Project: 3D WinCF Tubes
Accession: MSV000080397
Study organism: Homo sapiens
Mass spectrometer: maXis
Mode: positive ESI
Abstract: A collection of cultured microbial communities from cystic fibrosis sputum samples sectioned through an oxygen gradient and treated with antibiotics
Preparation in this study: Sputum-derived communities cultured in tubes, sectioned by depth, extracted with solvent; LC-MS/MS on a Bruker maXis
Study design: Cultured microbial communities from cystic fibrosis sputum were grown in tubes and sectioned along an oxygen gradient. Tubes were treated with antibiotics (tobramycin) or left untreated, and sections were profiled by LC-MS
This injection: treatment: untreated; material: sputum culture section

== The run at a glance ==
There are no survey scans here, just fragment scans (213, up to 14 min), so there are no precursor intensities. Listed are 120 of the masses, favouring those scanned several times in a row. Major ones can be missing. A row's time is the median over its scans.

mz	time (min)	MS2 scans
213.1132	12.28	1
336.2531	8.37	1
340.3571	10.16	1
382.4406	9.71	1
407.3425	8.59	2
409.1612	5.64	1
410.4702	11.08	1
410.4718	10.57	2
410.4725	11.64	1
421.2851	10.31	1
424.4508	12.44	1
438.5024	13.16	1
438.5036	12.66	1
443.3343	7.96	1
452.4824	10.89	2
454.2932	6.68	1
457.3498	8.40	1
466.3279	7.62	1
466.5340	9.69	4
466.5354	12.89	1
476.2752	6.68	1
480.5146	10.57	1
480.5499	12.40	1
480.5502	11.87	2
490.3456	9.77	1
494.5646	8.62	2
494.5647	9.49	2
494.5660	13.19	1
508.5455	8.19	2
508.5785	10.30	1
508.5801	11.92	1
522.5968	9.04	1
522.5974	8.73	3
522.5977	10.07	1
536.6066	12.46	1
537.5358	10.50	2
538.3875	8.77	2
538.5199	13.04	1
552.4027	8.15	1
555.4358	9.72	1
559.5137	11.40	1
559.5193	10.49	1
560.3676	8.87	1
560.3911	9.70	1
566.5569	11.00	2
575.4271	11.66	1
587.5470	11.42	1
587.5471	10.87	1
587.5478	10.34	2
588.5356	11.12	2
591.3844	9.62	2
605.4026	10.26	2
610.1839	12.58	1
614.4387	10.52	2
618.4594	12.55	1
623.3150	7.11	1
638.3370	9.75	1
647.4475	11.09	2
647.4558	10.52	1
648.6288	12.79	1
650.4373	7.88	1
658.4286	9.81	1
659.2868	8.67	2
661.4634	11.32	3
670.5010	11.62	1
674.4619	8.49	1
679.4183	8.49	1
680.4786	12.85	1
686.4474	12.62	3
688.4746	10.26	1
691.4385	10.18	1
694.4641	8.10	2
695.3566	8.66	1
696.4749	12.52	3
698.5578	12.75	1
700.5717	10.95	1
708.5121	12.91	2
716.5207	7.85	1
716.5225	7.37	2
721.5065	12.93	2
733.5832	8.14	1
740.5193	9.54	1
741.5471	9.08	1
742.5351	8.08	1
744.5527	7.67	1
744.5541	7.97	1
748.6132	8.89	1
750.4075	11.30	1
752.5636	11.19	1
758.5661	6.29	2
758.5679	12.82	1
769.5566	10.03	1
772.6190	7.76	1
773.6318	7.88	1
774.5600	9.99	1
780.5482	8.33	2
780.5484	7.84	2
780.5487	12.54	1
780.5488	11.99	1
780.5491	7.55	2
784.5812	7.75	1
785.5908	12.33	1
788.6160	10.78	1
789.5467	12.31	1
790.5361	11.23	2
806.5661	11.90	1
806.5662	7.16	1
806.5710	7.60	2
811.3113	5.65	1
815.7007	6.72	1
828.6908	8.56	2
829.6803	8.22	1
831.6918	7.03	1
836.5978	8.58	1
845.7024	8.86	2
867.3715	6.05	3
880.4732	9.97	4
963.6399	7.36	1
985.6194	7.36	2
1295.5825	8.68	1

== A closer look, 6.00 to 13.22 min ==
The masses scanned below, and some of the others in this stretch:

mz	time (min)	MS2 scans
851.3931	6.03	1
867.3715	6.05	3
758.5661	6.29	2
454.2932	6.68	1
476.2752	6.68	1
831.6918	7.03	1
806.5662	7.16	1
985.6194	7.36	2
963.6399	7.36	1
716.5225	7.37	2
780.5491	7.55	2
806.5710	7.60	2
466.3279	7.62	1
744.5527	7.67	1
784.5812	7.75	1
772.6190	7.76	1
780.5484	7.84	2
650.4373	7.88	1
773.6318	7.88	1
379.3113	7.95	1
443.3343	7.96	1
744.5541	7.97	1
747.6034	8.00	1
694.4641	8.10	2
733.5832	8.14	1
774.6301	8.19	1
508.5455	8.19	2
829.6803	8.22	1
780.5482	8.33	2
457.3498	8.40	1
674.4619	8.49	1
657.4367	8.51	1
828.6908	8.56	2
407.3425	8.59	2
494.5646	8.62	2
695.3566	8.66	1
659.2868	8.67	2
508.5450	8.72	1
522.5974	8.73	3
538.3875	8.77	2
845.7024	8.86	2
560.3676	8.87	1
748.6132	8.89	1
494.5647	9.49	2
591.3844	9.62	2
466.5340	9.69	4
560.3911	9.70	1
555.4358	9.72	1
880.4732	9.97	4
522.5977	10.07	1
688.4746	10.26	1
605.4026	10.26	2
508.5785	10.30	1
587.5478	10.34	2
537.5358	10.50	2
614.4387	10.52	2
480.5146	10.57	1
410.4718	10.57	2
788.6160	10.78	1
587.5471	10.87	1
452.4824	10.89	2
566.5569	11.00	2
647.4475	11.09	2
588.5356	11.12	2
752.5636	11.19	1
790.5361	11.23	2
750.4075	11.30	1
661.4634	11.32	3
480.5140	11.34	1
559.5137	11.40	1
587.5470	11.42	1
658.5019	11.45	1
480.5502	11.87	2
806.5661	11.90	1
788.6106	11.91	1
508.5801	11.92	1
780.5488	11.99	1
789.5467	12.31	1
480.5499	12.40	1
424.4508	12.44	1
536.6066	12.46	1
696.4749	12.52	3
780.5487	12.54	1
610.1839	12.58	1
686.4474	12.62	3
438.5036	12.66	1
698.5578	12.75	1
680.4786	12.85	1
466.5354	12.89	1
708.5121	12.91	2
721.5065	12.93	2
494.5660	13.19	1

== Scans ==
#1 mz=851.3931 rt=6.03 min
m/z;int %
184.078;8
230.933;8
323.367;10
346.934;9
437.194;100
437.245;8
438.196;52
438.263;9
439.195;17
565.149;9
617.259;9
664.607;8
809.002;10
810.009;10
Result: Ion formula probably C48H60NaO12+. This scan alone may not settle the call.
Peaks:
- 565.149 = C31H26NaO9+
- 323.367 = C23H47+

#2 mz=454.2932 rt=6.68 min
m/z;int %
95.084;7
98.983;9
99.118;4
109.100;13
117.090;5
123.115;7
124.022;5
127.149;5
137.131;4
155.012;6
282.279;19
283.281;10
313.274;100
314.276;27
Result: LPE 16:0, C21H44NO7P, [M+H]+; lysophosphatidylethanolamine by its class-specific fragments. The spectrum gives chain length, not branching or attachment site.
Peaks:
- 313.274 = C19H37O3+
- 282.279 = C18H36NO+
- 117.090 = C6H13O2+
- 109.100 = C8H13+
- 98.983 = H4O4P+

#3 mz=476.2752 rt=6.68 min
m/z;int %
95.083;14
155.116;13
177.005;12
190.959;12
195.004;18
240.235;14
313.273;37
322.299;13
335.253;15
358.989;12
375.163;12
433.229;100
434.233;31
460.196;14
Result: Appears at about the same time as scan 2, and the two masses fit one molecule, C21H44NO7P, as [M+H]+ there and [M+Na]+ here. Probably LPE 16:0, C21H44NO7P, as [M+Na]+.

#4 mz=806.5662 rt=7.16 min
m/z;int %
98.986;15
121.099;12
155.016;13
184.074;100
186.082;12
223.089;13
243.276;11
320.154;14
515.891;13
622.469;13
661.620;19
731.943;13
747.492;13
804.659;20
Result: Probably PC 38:6, C46H80NO8P, as [M+H]+.

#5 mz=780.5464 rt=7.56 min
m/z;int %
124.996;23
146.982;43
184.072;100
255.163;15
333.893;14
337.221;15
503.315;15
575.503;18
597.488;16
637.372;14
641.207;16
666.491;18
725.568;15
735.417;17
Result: Ion formula probably C44H79NO8P+. This scan alone may not settle the call.
Peaks:
- 575.503 = C37H67O4+
- 146.982 = C4H4O4P+

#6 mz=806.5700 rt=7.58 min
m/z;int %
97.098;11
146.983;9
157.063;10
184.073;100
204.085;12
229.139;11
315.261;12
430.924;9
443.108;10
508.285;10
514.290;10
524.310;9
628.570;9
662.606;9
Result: Probably PC 38:6, C46H80NO8P, as [M+H]+.
Peaks:
- 524.310 = C28H47NO6P+
- 514.290 = C26H45NO7P+
- 204.085 = C8H14NO5+
- 157.063 = C4H14O4P+
- 146.983 = C4H4O4P+

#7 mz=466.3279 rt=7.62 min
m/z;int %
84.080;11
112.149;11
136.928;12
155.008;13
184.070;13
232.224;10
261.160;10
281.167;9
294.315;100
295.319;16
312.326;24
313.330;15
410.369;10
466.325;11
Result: Tentatively the lipid LPE O-18:1 (C23H48NO6P, [M+H]+).
Peaks:
- 466.325 = C23H49NO6P+ precursor
- 312.326 = C20H42NO+
- 294.315 = C20H40N+
- 261.160 = C13H26O3P+
- 84.080 = C5H10N+

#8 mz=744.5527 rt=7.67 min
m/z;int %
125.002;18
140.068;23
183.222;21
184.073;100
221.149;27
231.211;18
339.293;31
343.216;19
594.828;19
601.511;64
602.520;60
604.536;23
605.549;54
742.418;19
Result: Ion formula probably C41H79NO8P+. Likely class: Glycerophospholipids.
Peaks:
- 605.549 = C39H73O4+
- 604.536 = C35H75NO4P+
- 602.520 = C35H73NO4P+
- 231.211 = C17H27+

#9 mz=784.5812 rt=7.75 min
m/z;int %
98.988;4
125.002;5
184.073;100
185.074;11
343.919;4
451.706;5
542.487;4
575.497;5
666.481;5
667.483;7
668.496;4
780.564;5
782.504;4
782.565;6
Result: Probably PC 36:3, C44H82NO8P, as [M+H]+.
Peaks:
- 667.483 = C42H68O4P+
- 666.481 = C38H69NO6P+

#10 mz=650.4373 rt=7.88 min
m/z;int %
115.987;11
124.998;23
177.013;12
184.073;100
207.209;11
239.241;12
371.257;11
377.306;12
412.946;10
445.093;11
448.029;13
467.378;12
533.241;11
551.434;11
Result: Tentatively the lipid PC 25:1;O (C33H64NO9P, [M+H]+).
Peaks:
- 551.434 = C33H59O6+
- 377.306 = C24H41O3+
- 207.209 = C15H27+
- 124.998 = C2H6O4P+

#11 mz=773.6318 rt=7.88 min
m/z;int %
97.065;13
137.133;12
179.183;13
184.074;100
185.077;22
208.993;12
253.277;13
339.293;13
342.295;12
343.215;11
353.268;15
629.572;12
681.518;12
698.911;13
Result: Fragments with one fitting formula: 137.133 C10H17+. No formula scored well. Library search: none.

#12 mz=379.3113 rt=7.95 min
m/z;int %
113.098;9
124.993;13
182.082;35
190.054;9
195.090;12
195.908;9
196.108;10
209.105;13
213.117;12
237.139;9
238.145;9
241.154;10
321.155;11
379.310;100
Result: Ion formula probably C24H40N2Na+. This scan alone may not settle the call.

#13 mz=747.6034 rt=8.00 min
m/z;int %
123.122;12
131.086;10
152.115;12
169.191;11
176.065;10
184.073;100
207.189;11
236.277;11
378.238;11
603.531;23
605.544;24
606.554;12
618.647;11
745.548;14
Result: Tentatively the lipid SM 36:0;O4 (C41H85N2O8P, [M+H-H2O]+).
Peaks:
- 606.554 = C35H77NO4P+
- 378.238 = C18H37NO5P+
- 131.086 = C10H11+

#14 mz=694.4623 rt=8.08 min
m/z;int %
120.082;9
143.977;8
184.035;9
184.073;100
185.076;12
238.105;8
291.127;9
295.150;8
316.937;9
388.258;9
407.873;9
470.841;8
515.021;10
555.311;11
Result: Ion formula probably C35H69NO10P+. This scan alone may not settle the call.
Structure candidates for C35H69NO10P [M]+, most likely first:
- CCCCCCCCCCCC(=O)OC1C(COP(=O)(O)OCC[N+](C)(C)C)OC(OC)C1OC(=O)CCCCCCCCCCC, p=11%
- none of these, p=89%
Peaks:
- 388.258 = C20H39NO4P+
- 184.035 = C4H11NO5P+

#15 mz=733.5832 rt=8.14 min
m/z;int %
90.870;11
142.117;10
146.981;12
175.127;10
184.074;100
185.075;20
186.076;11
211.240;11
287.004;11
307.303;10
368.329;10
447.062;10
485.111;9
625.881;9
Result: Ion formula probably C40H82N2O7P+.
Peaks:
- 368.329 = C26H42N+
- 211.240 = C15H31+

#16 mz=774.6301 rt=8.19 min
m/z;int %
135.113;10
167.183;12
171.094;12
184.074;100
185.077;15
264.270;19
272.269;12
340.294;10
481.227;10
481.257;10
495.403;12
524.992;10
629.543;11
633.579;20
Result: Tentatively the lipid PC O-36:1 (C44H88NO7P, [M+H]+). This scan alone may not settle the call.
Peaks:
- 633.579 = C41H77O4+
- 264.270 = C18H34N+

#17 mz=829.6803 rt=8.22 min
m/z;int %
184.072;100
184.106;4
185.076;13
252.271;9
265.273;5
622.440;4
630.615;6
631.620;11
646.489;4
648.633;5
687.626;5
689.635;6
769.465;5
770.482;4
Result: Ion formula probably C47H94N2O7P+.
Peaks:
- 630.615 = C42H80NO2+

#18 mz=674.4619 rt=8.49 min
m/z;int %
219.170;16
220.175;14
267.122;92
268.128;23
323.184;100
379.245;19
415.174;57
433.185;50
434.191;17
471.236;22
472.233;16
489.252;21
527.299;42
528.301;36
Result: The ion is C39H64NO8+. This scan alone may not settle the call.

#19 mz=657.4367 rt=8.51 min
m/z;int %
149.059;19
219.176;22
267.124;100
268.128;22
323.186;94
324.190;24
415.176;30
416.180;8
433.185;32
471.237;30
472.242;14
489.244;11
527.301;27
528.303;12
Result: Tentatively CC(C)(C)c1cc(CCC(=O)OCC(CO)(CO)COC(=O)CCc2cc(C(C)(C)C)c(O)c(C(C)(C)C)c2)cc(C(C)(C)C)c1O (C39H60O8, [M+H]+). Likely class: Benzene and substituted derivatives.
Structure candidates for C39H60O8 [M+H]+, most likely first:
- CC(C)(C)c1cc(CCC(=O)OCC(CO)(CO)COC(=O)CCc2cc(C(C)(C)C)c(O)c(C(C)(C)C)c2)cc(C(C)(C)C)c1O, p=63%
- CC(C)(C)c1cc(CCC(=O)OCC(C)(COC(=O)CCc2cc(C(C)(C)C)c(O)c(C(C)(C)C)c2)C(O)O)cc(C(C)(C)C)c1O, p=7%
- none of these, p=30%
Peaks:
- 527.301 = C31H43O7+
- 489.244 = C27H37O8+
- 471.237 = C27H35O7+
- 433.185 = C23H29O8+
- 415.176 = C23H27O7+
- 323.186 = C18H27O5+
- 267.124 = C14H19O5+
- 149.059 = C9H9O2+

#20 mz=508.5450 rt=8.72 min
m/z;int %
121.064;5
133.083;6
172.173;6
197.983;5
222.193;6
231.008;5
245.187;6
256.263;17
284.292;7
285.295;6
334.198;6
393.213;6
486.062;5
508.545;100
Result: Ion formula probably C34H70NO+.

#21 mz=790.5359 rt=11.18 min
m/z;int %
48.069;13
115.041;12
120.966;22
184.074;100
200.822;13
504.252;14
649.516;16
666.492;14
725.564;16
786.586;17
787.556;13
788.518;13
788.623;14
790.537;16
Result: Ion formula probably C45H77NO8P+.

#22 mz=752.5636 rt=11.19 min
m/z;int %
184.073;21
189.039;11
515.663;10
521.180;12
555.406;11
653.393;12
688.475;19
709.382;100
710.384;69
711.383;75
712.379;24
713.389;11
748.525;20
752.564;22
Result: Ion formula probably C41H79NNaO9+. Another ion of the same compound would help confirm this. Much of the strong signal is not assigned to this ion.

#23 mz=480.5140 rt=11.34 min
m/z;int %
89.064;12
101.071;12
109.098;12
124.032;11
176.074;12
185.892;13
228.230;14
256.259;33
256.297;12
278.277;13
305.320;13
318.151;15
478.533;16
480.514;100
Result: Ion formula probably C32H66NO+. This scan alone may not settle the call.

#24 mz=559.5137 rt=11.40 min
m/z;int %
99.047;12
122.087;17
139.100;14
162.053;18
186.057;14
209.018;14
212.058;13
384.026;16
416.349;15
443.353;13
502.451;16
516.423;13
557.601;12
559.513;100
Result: Ion formula probably C34H68N2NaO2+. Another ion of the same compound would help confirm this.

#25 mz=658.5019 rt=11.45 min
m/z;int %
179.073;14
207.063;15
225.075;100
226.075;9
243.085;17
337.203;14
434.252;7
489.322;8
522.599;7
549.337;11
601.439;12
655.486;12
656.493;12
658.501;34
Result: Ranked ion formulas (unconfirmed): C37H72NO6S+, score 0.10. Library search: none.

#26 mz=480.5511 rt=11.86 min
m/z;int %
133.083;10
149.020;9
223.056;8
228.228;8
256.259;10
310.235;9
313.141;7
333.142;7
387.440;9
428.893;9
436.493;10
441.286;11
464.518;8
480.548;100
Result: Ion formula probably C33H70N+. This scan alone may not settle the call.

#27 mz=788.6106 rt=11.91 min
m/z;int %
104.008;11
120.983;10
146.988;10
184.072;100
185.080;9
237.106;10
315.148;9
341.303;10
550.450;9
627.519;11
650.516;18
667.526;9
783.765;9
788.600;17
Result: Tentatively the lipid PC 36:1 (C44H86NO8P, [M+H]+).
Peaks:
- 667.526 = C36H76O8P+
- 341.303 = C21H41O3+
- 185.080 = C9H13O4+

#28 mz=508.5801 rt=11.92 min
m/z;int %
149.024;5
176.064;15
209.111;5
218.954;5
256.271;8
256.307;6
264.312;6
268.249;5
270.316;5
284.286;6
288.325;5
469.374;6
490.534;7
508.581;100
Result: Ion formula probably C35H74N+. This scan alone may not settle the call.

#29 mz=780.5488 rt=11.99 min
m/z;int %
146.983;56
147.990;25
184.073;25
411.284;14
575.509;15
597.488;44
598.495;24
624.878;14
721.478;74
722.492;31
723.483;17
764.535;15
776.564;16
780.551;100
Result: Ion C42H80NNaO8P+, likely [M+Na]+ of C42H80NO8P; structure open. Likely class: Glycerophospholipids. This scan alone may not settle the call.
Peaks:
- 780.551 = C42H80NNaO8P+ precursor
- 721.478 = C39H71NaO8P+ (loss of C3H9N)
- 146.983 = C4H4O4P+

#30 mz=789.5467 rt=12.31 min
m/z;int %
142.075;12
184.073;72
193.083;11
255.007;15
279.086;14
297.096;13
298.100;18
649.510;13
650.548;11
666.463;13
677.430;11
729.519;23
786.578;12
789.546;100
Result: Precursor loses C2H4O2 to 729.519. No formula scored well. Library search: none.

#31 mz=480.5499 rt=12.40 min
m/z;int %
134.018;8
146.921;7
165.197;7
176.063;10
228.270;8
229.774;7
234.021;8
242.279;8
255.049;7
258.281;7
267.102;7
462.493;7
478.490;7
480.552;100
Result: Ion formula probably C33H70N+.

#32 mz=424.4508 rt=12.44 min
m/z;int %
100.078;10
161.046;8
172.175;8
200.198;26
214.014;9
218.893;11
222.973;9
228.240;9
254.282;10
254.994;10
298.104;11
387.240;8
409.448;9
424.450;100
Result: Ion formula probably C28H58NO+. This scan alone may not settle the call.

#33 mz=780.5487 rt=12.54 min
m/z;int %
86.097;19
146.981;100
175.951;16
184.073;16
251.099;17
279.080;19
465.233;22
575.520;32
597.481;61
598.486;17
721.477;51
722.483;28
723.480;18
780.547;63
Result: Tentatively the lipid PC 34:2 (C42H80NO8P, [M+Na]+).
Peaks:
- 780.547 = C42H80NNaO8P+ precursor
- 721.477 = C39H71NaO8P+ (loss of C3H9N)
- 146.981 = C2H5NaO4P+
- 86.097 = C5H12N+

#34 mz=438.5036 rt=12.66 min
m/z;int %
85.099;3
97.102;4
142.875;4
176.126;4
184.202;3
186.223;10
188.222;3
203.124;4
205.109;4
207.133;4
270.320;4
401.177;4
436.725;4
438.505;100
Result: Ion formula probably C30H64N+. This scan alone may not settle the call.

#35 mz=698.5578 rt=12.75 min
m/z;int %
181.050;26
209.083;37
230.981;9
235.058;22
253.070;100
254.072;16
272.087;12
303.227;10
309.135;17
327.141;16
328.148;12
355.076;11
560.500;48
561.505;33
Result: Ion formula probably C40H76NO8+.
Peaks:
- 561.505 = C33H69O6+
- 560.500 = C36H66NO3+
- 327.141 = C16H23O7+
- 253.070 = C12H13O6+
- 235.058 = C12H11O5+
- 181.050 = C9H9O4+

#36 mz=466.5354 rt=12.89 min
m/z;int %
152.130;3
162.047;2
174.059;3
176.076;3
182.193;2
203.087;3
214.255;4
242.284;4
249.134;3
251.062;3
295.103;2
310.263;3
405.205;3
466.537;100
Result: Ion formula probably C32H68N+. This scan alone may not settle the call.

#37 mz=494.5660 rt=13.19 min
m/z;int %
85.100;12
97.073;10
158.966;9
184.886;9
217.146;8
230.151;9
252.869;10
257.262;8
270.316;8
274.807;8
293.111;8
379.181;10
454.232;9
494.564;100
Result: Ion formula probably C34H72N+.

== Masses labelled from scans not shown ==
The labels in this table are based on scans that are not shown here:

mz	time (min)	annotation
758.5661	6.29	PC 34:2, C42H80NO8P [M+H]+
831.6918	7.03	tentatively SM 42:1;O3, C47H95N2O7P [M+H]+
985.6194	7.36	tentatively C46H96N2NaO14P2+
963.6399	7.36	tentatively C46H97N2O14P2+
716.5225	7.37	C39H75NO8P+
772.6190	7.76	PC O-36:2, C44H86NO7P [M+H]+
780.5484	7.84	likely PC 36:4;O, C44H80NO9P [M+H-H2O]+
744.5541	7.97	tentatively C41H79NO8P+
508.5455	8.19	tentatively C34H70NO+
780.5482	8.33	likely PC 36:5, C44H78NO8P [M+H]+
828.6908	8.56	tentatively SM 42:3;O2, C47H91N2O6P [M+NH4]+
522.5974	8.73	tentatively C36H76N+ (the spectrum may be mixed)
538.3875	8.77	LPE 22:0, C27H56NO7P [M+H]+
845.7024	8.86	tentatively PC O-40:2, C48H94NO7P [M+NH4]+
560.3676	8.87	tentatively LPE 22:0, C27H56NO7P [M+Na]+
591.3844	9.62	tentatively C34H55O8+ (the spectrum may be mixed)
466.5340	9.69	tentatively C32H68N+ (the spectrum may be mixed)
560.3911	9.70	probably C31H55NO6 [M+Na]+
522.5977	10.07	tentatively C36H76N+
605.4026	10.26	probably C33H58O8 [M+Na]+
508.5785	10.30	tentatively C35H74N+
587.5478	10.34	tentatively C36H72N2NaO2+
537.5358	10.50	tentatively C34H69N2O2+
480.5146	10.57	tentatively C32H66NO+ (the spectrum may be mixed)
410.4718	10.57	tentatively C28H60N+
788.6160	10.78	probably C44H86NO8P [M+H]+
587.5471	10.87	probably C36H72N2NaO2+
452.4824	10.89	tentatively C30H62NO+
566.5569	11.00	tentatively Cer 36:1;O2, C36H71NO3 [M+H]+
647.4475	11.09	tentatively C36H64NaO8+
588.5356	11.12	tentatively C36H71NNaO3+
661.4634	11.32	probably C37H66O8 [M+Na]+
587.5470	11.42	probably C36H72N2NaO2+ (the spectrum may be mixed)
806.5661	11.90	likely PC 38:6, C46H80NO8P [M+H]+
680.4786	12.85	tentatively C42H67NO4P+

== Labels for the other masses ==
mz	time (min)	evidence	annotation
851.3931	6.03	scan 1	tentatively C48H60NaO12+
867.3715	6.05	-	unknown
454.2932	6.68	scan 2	LPE 16:0, C21H44NO7P [M+H]+
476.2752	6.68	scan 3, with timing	probably [M+Na]+ of the molecule that gives 454.2932 (LPE 16:0)
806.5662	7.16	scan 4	likely PC 38:6, C46H80NO8P [M+H]+
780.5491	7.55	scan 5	tentatively C44H79NO8P+
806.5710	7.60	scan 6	likely PC 38:6, C46H80NO8P [M+H]+
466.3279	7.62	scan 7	tentatively LPE O-18:1, C23H48NO6P [M+H]+
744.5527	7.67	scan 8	tentatively C41H79NO8P+
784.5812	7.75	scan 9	likely PC 36:3, C44H82NO8P [M+H]+
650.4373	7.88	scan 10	tentatively PC 25:1;O, C33H64NO9P [M+H]+
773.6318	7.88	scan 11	unknown
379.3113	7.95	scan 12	tentatively C24H40N2Na+
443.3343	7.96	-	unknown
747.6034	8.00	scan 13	tentatively SM 36:0;O4, C41H85N2O8P [M+H-H2O]+
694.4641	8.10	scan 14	tentatively C35H69NO10P+
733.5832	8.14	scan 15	tentatively C40H82N2O7P+
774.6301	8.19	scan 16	tentatively PC O-36:1, C44H88NO7P [M+H]+
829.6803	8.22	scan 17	tentatively C47H94N2O7P+
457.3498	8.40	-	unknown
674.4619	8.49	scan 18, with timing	probably [M+NH4]+ of the molecule that gives 657.4367 (C39H60O8), usually a lab contaminant
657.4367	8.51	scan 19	tentatively CC(C)(C)c1cc(CCC(=O)OCC(CO)(CO)COC(=O)CCc2cc(C(C)(C)C)c(O)c(C(C)(C)C)c2)cc(C(C)(C)C)c1O, C39H60O8 [M+H]+, usually a lab contaminant
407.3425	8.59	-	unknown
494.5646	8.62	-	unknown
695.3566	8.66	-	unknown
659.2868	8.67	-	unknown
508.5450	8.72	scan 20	tentatively C34H70NO+
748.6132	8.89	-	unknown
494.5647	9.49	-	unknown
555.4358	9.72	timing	probably [M+NH4]+ of the molecule that gives 560.3911 (C31H55NO6)
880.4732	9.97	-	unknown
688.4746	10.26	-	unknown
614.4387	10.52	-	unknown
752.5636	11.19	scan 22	tentatively C41H79NNaO9+ (the spectrum may be mixed)
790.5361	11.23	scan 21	tentatively C45H77NO8P+
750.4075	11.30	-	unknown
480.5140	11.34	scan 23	tentatively C32H66NO+
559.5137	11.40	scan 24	tentatively C34H68N2NaO2+
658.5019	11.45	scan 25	unknown
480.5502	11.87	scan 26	tentatively C33H70N+
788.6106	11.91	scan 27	tentatively PC 36:1, C44H86NO8P [M+H]+
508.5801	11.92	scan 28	tentatively C35H74N+
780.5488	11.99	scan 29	probably C42H80NO8P [M+Na]+
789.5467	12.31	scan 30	unknown
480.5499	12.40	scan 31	tentatively C33H70N+
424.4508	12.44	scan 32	tentatively C28H58NO+
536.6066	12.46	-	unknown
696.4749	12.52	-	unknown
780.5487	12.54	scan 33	tentatively PC 34:2, C42H80NO8P [M+Na]+
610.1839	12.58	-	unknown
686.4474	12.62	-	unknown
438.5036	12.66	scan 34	tentatively C30H64N+
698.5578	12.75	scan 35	tentatively C40H76NO8+
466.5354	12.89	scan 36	tentatively C32H68N+
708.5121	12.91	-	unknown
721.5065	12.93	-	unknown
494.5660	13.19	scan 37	tentatively C34H72N+

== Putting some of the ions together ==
- At 6.68 min, 2 masses probably come from one molecule, LPE 16:0 (C21H44NO7P): 454.2932 [M+H]+ and 476.2752 [M+Na]+.
- At 8.51 min, 2 masses probably come from one molecule, tentatively CC(C)(C)c1cc(CCC(=O)OCC(CO)(CO)COC(=O)CCc2cc(C(C)(C)C)c(O)c(C(C)(C)C)c2)cc(C(C)(C)C)c1O (C39H60O8), usually a lab contaminant: 657.4367 [M+H]+ and 674.4619 [M+NH4]+.
- At 9.70 min, 2 masses probably come from one molecule, C31H55NO6: 560.3911 [M+Na]+ and 555.4358 [M+NH4]+.